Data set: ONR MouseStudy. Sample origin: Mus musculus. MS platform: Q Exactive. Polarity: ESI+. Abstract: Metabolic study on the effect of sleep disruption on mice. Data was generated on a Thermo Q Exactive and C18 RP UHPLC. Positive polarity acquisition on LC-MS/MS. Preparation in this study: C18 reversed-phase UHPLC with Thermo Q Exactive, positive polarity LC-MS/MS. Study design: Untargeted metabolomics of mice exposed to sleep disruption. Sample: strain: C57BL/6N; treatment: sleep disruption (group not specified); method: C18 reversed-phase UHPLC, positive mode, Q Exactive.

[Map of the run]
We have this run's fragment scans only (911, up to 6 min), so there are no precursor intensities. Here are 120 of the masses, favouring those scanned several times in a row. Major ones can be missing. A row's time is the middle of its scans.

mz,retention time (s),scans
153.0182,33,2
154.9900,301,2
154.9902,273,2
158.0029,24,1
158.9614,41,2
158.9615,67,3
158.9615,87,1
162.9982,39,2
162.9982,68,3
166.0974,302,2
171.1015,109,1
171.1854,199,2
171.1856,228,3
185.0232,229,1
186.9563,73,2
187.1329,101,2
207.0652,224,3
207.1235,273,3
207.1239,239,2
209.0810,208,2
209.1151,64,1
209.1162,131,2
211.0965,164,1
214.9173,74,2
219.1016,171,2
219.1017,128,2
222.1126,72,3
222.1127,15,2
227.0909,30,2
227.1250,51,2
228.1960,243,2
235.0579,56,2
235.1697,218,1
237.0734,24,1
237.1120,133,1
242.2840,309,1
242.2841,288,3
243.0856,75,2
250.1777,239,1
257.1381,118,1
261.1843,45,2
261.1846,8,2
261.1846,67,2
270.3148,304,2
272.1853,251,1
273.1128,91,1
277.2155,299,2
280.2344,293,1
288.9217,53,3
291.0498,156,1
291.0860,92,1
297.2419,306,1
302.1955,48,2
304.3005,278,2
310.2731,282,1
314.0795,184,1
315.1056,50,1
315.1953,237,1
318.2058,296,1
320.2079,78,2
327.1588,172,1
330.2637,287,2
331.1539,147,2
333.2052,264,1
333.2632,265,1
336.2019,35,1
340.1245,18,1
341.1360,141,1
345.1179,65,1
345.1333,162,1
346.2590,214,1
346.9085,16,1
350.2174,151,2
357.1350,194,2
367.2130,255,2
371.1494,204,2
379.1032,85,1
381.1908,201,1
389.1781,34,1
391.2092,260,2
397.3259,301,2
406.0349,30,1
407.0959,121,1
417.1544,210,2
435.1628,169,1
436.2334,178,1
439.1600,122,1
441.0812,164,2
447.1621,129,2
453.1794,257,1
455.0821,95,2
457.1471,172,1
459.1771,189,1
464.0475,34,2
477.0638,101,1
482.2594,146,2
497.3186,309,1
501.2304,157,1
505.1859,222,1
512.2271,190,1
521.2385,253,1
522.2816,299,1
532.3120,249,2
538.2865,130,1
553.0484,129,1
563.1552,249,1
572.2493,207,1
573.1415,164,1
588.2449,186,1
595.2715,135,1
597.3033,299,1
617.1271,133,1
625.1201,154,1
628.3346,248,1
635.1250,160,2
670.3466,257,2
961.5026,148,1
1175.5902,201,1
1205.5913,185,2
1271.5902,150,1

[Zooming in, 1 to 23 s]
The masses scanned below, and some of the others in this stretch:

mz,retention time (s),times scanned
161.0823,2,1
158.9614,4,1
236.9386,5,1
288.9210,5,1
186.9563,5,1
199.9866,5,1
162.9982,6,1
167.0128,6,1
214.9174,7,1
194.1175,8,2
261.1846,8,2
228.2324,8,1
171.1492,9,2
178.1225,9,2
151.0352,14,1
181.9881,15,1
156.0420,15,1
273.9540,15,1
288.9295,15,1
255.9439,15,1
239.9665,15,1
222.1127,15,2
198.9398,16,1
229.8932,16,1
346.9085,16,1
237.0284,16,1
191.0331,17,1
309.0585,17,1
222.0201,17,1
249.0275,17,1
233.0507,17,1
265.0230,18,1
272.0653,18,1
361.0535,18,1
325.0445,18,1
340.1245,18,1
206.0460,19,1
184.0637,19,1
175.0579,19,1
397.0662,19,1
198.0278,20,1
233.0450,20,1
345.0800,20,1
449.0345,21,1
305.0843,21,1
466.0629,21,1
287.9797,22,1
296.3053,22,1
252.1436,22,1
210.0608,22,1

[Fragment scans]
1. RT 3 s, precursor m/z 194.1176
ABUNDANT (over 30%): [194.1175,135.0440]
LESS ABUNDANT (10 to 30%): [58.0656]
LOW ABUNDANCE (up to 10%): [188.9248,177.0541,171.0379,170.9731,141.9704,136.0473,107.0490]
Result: The ion is C11H16NO2+. A better scan would help confirm this. Estimated probability 0.98.
Fragment ions: 194.1175: C11H16NO2+ (precursor); 135.0440: C8H7O2+ loss of C3H9N; 107.0490: C7H7O+ loss of C4H9NO; 58.0656: C3H8N+

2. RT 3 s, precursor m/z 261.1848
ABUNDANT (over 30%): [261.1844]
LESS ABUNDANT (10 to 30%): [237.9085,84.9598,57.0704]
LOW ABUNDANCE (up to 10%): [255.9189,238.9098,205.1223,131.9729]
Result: Tentative composition C17H25O2+. A better scan would help confirm this.

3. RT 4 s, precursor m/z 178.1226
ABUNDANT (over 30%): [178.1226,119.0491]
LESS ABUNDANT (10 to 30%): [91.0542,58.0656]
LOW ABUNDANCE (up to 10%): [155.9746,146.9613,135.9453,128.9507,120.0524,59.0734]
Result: [M]+ of C11H16NO, probably trimethyl(phenacyl)azanium, C[N+](C)(C)CC(=O)c1ccccc1. Estimated probability 0.75.
Fragment ions: 178.1226: C11H16NO+ (precursor); 119.0491: C8H7O+ from *CC(=O)c1ccccc1; 91.0542: C7H7+ loss of C4H9NO; 58.0656: C3H8N+ dimethyliminium
Ranked candidates for C11H16NO [M]+: trimethyl(phenacyl)azanium, C[N+](C)(C)CC(=O)c1ccccc1, p=75%; none of these, p=25%

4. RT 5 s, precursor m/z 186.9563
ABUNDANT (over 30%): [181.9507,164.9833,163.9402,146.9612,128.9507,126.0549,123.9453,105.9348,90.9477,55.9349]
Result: Reads as inorganic or metal-containing ion. Estimated probability 0.80.

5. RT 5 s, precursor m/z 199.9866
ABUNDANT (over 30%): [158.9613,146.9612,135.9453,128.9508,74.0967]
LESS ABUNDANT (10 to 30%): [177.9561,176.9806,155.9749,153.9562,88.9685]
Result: Reads as inorganic or metal-containing ion. Estimated probability 0.80.

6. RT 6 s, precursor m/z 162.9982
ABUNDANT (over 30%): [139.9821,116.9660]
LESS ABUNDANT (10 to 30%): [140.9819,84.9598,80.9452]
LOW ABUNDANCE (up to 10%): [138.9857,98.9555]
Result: Reads as inorganic or metal-containing ion. Estimated probability 0.80.

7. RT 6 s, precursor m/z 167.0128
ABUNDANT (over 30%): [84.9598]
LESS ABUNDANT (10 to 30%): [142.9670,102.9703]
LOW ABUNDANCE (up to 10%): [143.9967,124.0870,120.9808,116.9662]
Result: Probably not a sample metabolite as such: calcium adduct ion, CaC5H7N2O2+. Estimated probability 0.86.

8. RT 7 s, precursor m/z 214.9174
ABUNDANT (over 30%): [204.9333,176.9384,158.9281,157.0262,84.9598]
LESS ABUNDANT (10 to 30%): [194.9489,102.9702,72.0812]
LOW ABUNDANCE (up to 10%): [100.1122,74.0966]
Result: Reads as inorganic or metal-containing ion. Estimated probability 0.80.

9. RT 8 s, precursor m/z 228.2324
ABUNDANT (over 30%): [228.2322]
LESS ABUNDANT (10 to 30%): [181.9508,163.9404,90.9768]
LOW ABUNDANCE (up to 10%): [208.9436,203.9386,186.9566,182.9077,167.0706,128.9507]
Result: Reads as inorganic or metal-containing ion. Estimated probability 0.80.

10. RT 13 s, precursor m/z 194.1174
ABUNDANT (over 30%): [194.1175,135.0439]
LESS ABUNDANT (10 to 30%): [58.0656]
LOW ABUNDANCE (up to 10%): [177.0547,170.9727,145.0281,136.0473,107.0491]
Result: Tentatively (4-carboxyphenyl)methyl-trimethylazanium, C[N+](C)(C)Cc1ccc(C(=O)O)cc1 (C11H16NO2, [M]+). Estimated probability 0.56.
Fragment ions: 194.1175: C11H16NO2+ (precursor); 135.0439: C8H7O2+ loss of C3H9N; 107.0491: C7H7O+ loss of C4H9NO; 58.0656: C3H8N+
Ranked candidates for C11H16NO2 [M]+: (4-carboxyphenyl)methyl-trimethylazanium, C[N+](C)(C)Cc1ccc(C(=O)O)cc1, p=56%; (3-carboxyphenyl)methyl-trimethylazanium, C[N+](C)(C)Cc1cccc(C(=O)O)c1, p=6%; none of these, p=38%

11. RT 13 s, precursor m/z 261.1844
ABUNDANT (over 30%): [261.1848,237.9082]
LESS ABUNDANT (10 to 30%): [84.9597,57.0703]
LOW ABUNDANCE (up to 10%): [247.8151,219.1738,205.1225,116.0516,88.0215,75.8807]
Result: Tentative composition C17H25O2+. A better scan would help confirm this.

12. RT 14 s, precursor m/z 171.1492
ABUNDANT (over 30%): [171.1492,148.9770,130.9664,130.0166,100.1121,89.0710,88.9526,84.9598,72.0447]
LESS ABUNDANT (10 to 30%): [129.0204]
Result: Likely formula C9H18N2O ([M+H]+, ion C9H19N2O+). Much of the strong signal is not assigned to this ion.

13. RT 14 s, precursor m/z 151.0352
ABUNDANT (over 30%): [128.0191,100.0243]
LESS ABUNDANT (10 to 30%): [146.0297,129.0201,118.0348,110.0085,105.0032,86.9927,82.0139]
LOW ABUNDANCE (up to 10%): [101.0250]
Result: Probably not a sample metabolite as such: magnesium adduct ion, MgC5H7N2O2+. Estimated probability 0.79.

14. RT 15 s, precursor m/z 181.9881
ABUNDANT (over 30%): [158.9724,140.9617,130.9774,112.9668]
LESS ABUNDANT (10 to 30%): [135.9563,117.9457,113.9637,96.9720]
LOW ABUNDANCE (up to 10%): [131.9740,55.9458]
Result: Reads as inorganic or metal-containing ion. Estimated probability 0.80.

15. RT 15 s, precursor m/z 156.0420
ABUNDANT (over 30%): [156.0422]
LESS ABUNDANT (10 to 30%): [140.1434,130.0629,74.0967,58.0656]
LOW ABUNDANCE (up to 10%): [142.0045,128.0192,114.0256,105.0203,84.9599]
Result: Mass differences fit H3PO4 to 58.0656. Small ions: 58.0656 C3H8N+. Formula: undetermined. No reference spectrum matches.

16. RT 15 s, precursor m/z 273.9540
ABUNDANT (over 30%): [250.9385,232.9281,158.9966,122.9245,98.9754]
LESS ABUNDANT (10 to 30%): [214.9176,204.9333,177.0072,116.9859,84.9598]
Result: Reads as inorganic or metal-containing ion. Estimated probability 0.65.

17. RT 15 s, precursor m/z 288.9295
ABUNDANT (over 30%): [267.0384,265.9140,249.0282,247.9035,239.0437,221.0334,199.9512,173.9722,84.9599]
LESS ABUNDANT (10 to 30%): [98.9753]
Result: Reads as inorganic or metal-containing ion. A better scan would help confirm this. Estimated probability 0.78.

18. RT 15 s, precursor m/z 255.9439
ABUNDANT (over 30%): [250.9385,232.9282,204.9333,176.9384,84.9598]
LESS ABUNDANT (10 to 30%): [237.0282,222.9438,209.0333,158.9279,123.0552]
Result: Reads as inorganic or metal-containing ion. Estimated probability 0.80.

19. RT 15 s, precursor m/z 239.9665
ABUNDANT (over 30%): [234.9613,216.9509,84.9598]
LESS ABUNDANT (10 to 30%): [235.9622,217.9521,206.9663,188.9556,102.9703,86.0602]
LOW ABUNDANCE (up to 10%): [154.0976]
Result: Reads as inorganic or metal-containing ion. Estimated probability 0.80.

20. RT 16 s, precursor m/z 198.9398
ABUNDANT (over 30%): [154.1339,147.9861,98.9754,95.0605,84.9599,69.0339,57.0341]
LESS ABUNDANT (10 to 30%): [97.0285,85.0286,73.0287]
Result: Reads as inorganic or metal-containing ion. A better scan would help confirm this. Estimated probability 0.78.

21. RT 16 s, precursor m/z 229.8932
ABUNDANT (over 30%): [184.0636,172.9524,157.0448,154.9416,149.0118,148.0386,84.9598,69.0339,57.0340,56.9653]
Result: Formula: undetermined. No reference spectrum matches.

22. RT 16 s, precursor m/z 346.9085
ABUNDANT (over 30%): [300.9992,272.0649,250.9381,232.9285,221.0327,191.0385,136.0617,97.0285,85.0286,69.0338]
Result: Reads as inorganic or metal-containing ion. A better scan would help confirm this. Estimated probability 0.76.

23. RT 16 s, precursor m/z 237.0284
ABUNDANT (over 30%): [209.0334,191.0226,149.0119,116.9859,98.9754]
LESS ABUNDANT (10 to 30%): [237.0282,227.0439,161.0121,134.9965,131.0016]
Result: Probably not a sample metabolite as such: calcium adduct ion, CaC6H13O7+. Estimated probability 0.93.

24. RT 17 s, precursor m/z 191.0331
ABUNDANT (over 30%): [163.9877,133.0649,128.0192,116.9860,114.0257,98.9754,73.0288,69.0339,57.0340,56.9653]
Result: Small ions: 73.0288 C3H5O2+, 69.0339 C4H5O+, 57.0340 C3H5O+. Formula: undetermined. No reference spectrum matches.

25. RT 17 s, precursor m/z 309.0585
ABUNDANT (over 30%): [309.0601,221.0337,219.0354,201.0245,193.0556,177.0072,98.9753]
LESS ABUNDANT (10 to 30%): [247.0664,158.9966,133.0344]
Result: Formula: undetermined. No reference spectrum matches.

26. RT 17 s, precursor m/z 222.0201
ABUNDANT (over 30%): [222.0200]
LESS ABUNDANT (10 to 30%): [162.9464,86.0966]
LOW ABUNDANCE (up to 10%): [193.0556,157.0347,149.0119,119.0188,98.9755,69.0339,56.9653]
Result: Tentative composition C5H13KNO4S+. The call may need more than this one scan. Estimated probability 0.64.
Fragment ions: 222.0200: C5H13KNO4S+ (precursor); 162.9464: C2H4KO4S+ loss of C3H9N; 98.9755: H3O4S+; 86.0966: C5H12N+; 69.0339: C4H5O+
Ranked candidates for C5H13NO4S [M+K]+: choline sulfate, C[N+](C)(C)CCOS(=O)(=O)[O-], p=39%; none of these, p=61%

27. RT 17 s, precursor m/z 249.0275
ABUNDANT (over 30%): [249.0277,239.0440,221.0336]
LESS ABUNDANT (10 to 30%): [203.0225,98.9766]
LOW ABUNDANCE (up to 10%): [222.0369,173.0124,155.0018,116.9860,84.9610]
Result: Probably not a sample metabolite as such: calcium adduct ion, CaC7H13O7+. Estimated probability 0.95.

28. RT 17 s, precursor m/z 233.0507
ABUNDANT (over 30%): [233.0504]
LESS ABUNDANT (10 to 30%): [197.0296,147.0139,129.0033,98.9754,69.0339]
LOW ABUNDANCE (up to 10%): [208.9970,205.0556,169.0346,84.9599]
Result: Mass differences fit CO to 205.0556, 2 H2O to 197.0296, CH2O2 + H2O to 169.0346. Formula: undetermined. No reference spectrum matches.

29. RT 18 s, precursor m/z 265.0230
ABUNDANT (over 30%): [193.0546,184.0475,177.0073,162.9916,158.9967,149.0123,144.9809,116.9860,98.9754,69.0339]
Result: Probably not a sample metabolite as such: calcium adduct ion, CaC7H13O8+. A better scan would help confirm this. Estimated probability 0.95.

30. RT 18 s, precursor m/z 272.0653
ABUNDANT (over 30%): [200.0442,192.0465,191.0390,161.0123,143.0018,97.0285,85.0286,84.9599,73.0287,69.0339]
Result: Small ions: 85.0286 C4H5O2+, 73.0287 C3H5O2+, 69.0339 C4H5O+. Formula: undetermined. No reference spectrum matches.

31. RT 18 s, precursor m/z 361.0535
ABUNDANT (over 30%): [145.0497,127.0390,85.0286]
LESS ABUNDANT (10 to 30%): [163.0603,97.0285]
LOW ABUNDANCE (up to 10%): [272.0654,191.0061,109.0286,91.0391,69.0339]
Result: Tentative composition C12H18KO10+. This ion alone may not settle the call. Estimated probability 0.64.
Fragment ions: 163.0603: C6H11O5+; 145.0497: C6H9O4+; 127.0390: C6H7O3+; 109.0286: C6H5O2+; 97.0285: C5H5O2+; 91.0391: C3H7O3+; 85.0286: C4H5O2+; 69.0339: C4H5O+

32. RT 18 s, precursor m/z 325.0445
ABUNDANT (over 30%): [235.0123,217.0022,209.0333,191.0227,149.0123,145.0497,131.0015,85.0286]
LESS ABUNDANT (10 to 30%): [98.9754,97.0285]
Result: Mass differences fit C6H8O6 to 149.0123. Ranked ion formulas (unconfirmed): C7H19O10P2+ 0.52; C8H13N4O8S+ 0.14. If right, neutral C7H18O10P2, [M+H]+. If C7H19O10P2+: assigned product ions: 235.0123 C4H13O7P2+, 217.0022 C4H11O6P2+, 209.0333 C3H15O6P2+, 191.0227 C3H13O5P2+, 149.0123 CH11O4P2+, 145.0497 C6H9O4+, 131.0015 CH9O3P2+, 97.0285 C5H5O2+, 85.0286 C4H5O2+. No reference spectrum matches.

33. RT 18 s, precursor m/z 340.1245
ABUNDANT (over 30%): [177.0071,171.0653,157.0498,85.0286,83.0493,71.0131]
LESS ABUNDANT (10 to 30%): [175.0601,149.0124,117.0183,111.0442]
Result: Likely formula C12H18O10 ([M+NH4]+, ion C12H22NO10+). Estimated probability 0.74.
Fragment ions: 175.0601: C7H11O5+; 171.0653: C8H11O4+; 157.0498: C7H9O4+; 117.0183: C4H5O4+; 111.0442: C6H7O2+; 85.0286: C4H5O2+; 83.0493: C5H7O+; 71.0131: C3H3O2+
Ranked candidates for C12H18O10 [M+NH4]+: Lepidimoic acid, CC1OC(O)C(OC2OC(C(=O)O)=CC(O)C2O)C(O)C1O, p=17%; CC(O)C(O)C(O)C(C=O)OC1OC(C(=O)O)=CC(O)C1O, p=3%; none of these, p=80%

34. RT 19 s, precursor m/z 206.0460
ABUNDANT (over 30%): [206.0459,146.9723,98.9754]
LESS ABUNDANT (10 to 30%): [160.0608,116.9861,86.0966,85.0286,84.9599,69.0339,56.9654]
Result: Tentative composition C5H13NNaO4S+. A better scan would help confirm this. Estimated probability 0.77.
Fragment ions: 206.0459: C5H13NNaO4S+ (precursor); 146.9723: C2H4NaO4S+ loss of C3H9N; 98.9754: H3O4S+; 86.0966: C5H12N+; 85.0286: C4H5O2+; 69.0339: C4H5O+
Ranked candidates for C5H13NO4S [M+Na]+: choline sulfate, C[N+](C)(C)CCOS(=O)(=O)[O-], p=33%; none of these, p=67%

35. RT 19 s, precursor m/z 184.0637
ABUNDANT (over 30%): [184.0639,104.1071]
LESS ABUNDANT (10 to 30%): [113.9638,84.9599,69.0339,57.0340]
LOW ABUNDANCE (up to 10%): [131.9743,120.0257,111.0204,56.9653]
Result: Tentatively choline sulfate, C[N+](C)(C)CCOS(=O)(=O)[O-] (C5H13NO4S, [M+H]+). Estimated probability 0.61.
Fragment ions: 184.0639: C5H14NO4S+ (precursor); 104.1071: C5H14NO+ loss of SO3; 69.0339: C4H5O+; 57.0340: C3H5O+
Ranked candidates for C5H13NO4S [M+H]+: choline sulfate, C[N+](C)(C)CCOS(=O)(=O)[O-], p=61%; none of these, p=39%

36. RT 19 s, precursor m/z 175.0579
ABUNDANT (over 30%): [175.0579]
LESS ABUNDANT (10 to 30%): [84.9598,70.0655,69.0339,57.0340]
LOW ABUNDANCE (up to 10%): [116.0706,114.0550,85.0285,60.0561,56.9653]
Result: Small ions: 70.0655 C4H8N+. Commonly read as 70.0655 (proline immonium), though other structures fit. Formula: undetermined. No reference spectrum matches.

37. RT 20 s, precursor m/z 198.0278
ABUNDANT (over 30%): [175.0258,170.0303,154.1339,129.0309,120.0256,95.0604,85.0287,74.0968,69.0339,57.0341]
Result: Formula: undetermined. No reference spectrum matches.

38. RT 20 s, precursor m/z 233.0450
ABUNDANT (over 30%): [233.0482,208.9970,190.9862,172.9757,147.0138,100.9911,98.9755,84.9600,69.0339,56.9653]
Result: Small ions: 69.0339 C4H5O+. Formula: undetermined. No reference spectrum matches.

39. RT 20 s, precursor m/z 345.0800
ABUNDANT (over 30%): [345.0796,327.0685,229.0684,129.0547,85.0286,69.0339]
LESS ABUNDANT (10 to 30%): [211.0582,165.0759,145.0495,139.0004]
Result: Comes out with scan 33, and the two masses fit one molecule, C12H18O10, as [M+NH4]+ there and [M+Na]+ here. The ion is then C12H18NaO10+.
Fragment ions: 345.0796: C12H18NaO10+ (precursor); 327.0685: C12H16NaO9+ loss of H2O; 229.0684: C8H14NaO6+; 211.0582: C8H12NaO5+; 165.0759: C6H13O5+; 145.0495: C6H9O4+; 139.0004: C4H4NaO4+; 129.0547: C6H9O3+; 85.0286: C4H5O2+; 69.0339: C4H5O+

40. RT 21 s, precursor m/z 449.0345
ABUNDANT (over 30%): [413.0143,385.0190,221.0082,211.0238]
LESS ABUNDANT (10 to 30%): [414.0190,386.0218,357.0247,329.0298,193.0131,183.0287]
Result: Tentative composition C19H13O13+. Estimated probability 0.83.
Fragment ions: 357.0247: C17H9O9+ loss of C2H4O4; 329.0298: C16H9O8+; 211.0238: C9H7O6+; 193.0131: C9H5O5+; 183.0287: C8H7O5+

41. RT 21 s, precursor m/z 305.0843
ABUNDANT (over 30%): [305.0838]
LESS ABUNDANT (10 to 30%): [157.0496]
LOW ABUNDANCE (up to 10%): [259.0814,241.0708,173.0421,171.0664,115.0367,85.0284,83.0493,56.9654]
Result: Mass differences fit C5H8O4 to 173.0421. Small ions: 85.0284 C4H5O2+, 83.0493 C5H7O+. Formula: undetermined. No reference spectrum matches.

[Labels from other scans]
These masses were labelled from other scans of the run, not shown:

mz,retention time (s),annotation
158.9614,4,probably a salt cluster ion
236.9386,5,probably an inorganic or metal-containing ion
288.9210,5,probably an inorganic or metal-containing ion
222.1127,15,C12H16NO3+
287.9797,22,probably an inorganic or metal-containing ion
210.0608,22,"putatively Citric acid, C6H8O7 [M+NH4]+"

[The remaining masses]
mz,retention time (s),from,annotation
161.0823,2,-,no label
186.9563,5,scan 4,probably an inorganic or metal-containing ion
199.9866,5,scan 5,probably an inorganic or metal-containing ion
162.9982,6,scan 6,probably an inorganic or metal-containing ion
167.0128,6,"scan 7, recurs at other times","probably a calcium adduct ion (perhaps background, or a peak's tail)"
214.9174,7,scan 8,probably an inorganic or metal-containing ion
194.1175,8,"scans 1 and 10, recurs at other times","tentatively (4-carboxyphenyl)methyl-trimethylazanium, C11H16NO2 [M]+, usually a lab contaminant (perhaps background, or a peak's tail)"
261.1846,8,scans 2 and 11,tentatively C17H25O2+
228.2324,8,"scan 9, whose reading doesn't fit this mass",no label
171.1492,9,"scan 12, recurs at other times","probably C9H18N2O [M+H]+ (the spectrum may be mixed) (perhaps background, or a peak's tail)"
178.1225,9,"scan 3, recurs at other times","likely trimethyl(phenacyl)azanium, C11H16NO [M]+ (perhaps background, or a peak's tail)"
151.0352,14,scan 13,probably a magnesium adduct ion
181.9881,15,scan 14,probably an inorganic or metal-containing ion
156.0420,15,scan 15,no label
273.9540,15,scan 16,probably an inorganic or metal-containing ion
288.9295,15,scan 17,probably an inorganic or metal-containing ion
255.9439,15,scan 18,probably an inorganic or metal-containing ion
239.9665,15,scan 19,probably an inorganic or metal-containing ion
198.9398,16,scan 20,probably an inorganic or metal-containing ion
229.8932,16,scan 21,no label
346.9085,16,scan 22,probably an inorganic or metal-containing ion
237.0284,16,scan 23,probably a calcium adduct ion
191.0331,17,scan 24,no label
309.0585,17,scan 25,no label
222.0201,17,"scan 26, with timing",probably [M+K]+ of the molecule that gives 184.0637 (tentatively choline sulfate)
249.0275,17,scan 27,probably a calcium adduct ion
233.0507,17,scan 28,no label
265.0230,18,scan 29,probably a calcium adduct ion
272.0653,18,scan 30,no label
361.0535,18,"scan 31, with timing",probably [M+K]+ of the molecule that gives 340.1245 (C12H18O10)
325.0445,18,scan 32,no label
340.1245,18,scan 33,probably C12H18O10 [M+NH4]+
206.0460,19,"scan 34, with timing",probably [M+Na]+ of the molecule that gives 184.0637 (tentatively choline sulfate)
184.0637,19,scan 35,"tentatively choline sulfate, C5H13NO4S [M+H]+"
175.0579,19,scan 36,no label
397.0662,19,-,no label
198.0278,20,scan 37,no label
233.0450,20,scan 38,no label
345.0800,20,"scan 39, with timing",probably [M+Na]+ of the molecule that gives 340.1245 (C12H18O10)
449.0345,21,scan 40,tentatively C19H13O13+
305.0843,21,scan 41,no label
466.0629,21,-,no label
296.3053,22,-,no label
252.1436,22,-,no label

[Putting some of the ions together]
- At 18 s, 3 masses probably come from one molecule, C12H18O10: 340.1245 [M+NH4]+, 345.0800 [M+Na]+ and 361.0535 [M+K]+.
- At 19 s, 3 masses probably come from one molecule, tentatively choline sulfate (C5H13NO4S): 184.0637 [M+H]+, 206.0460 [M+Na]+ and 222.0201 [M+K]+.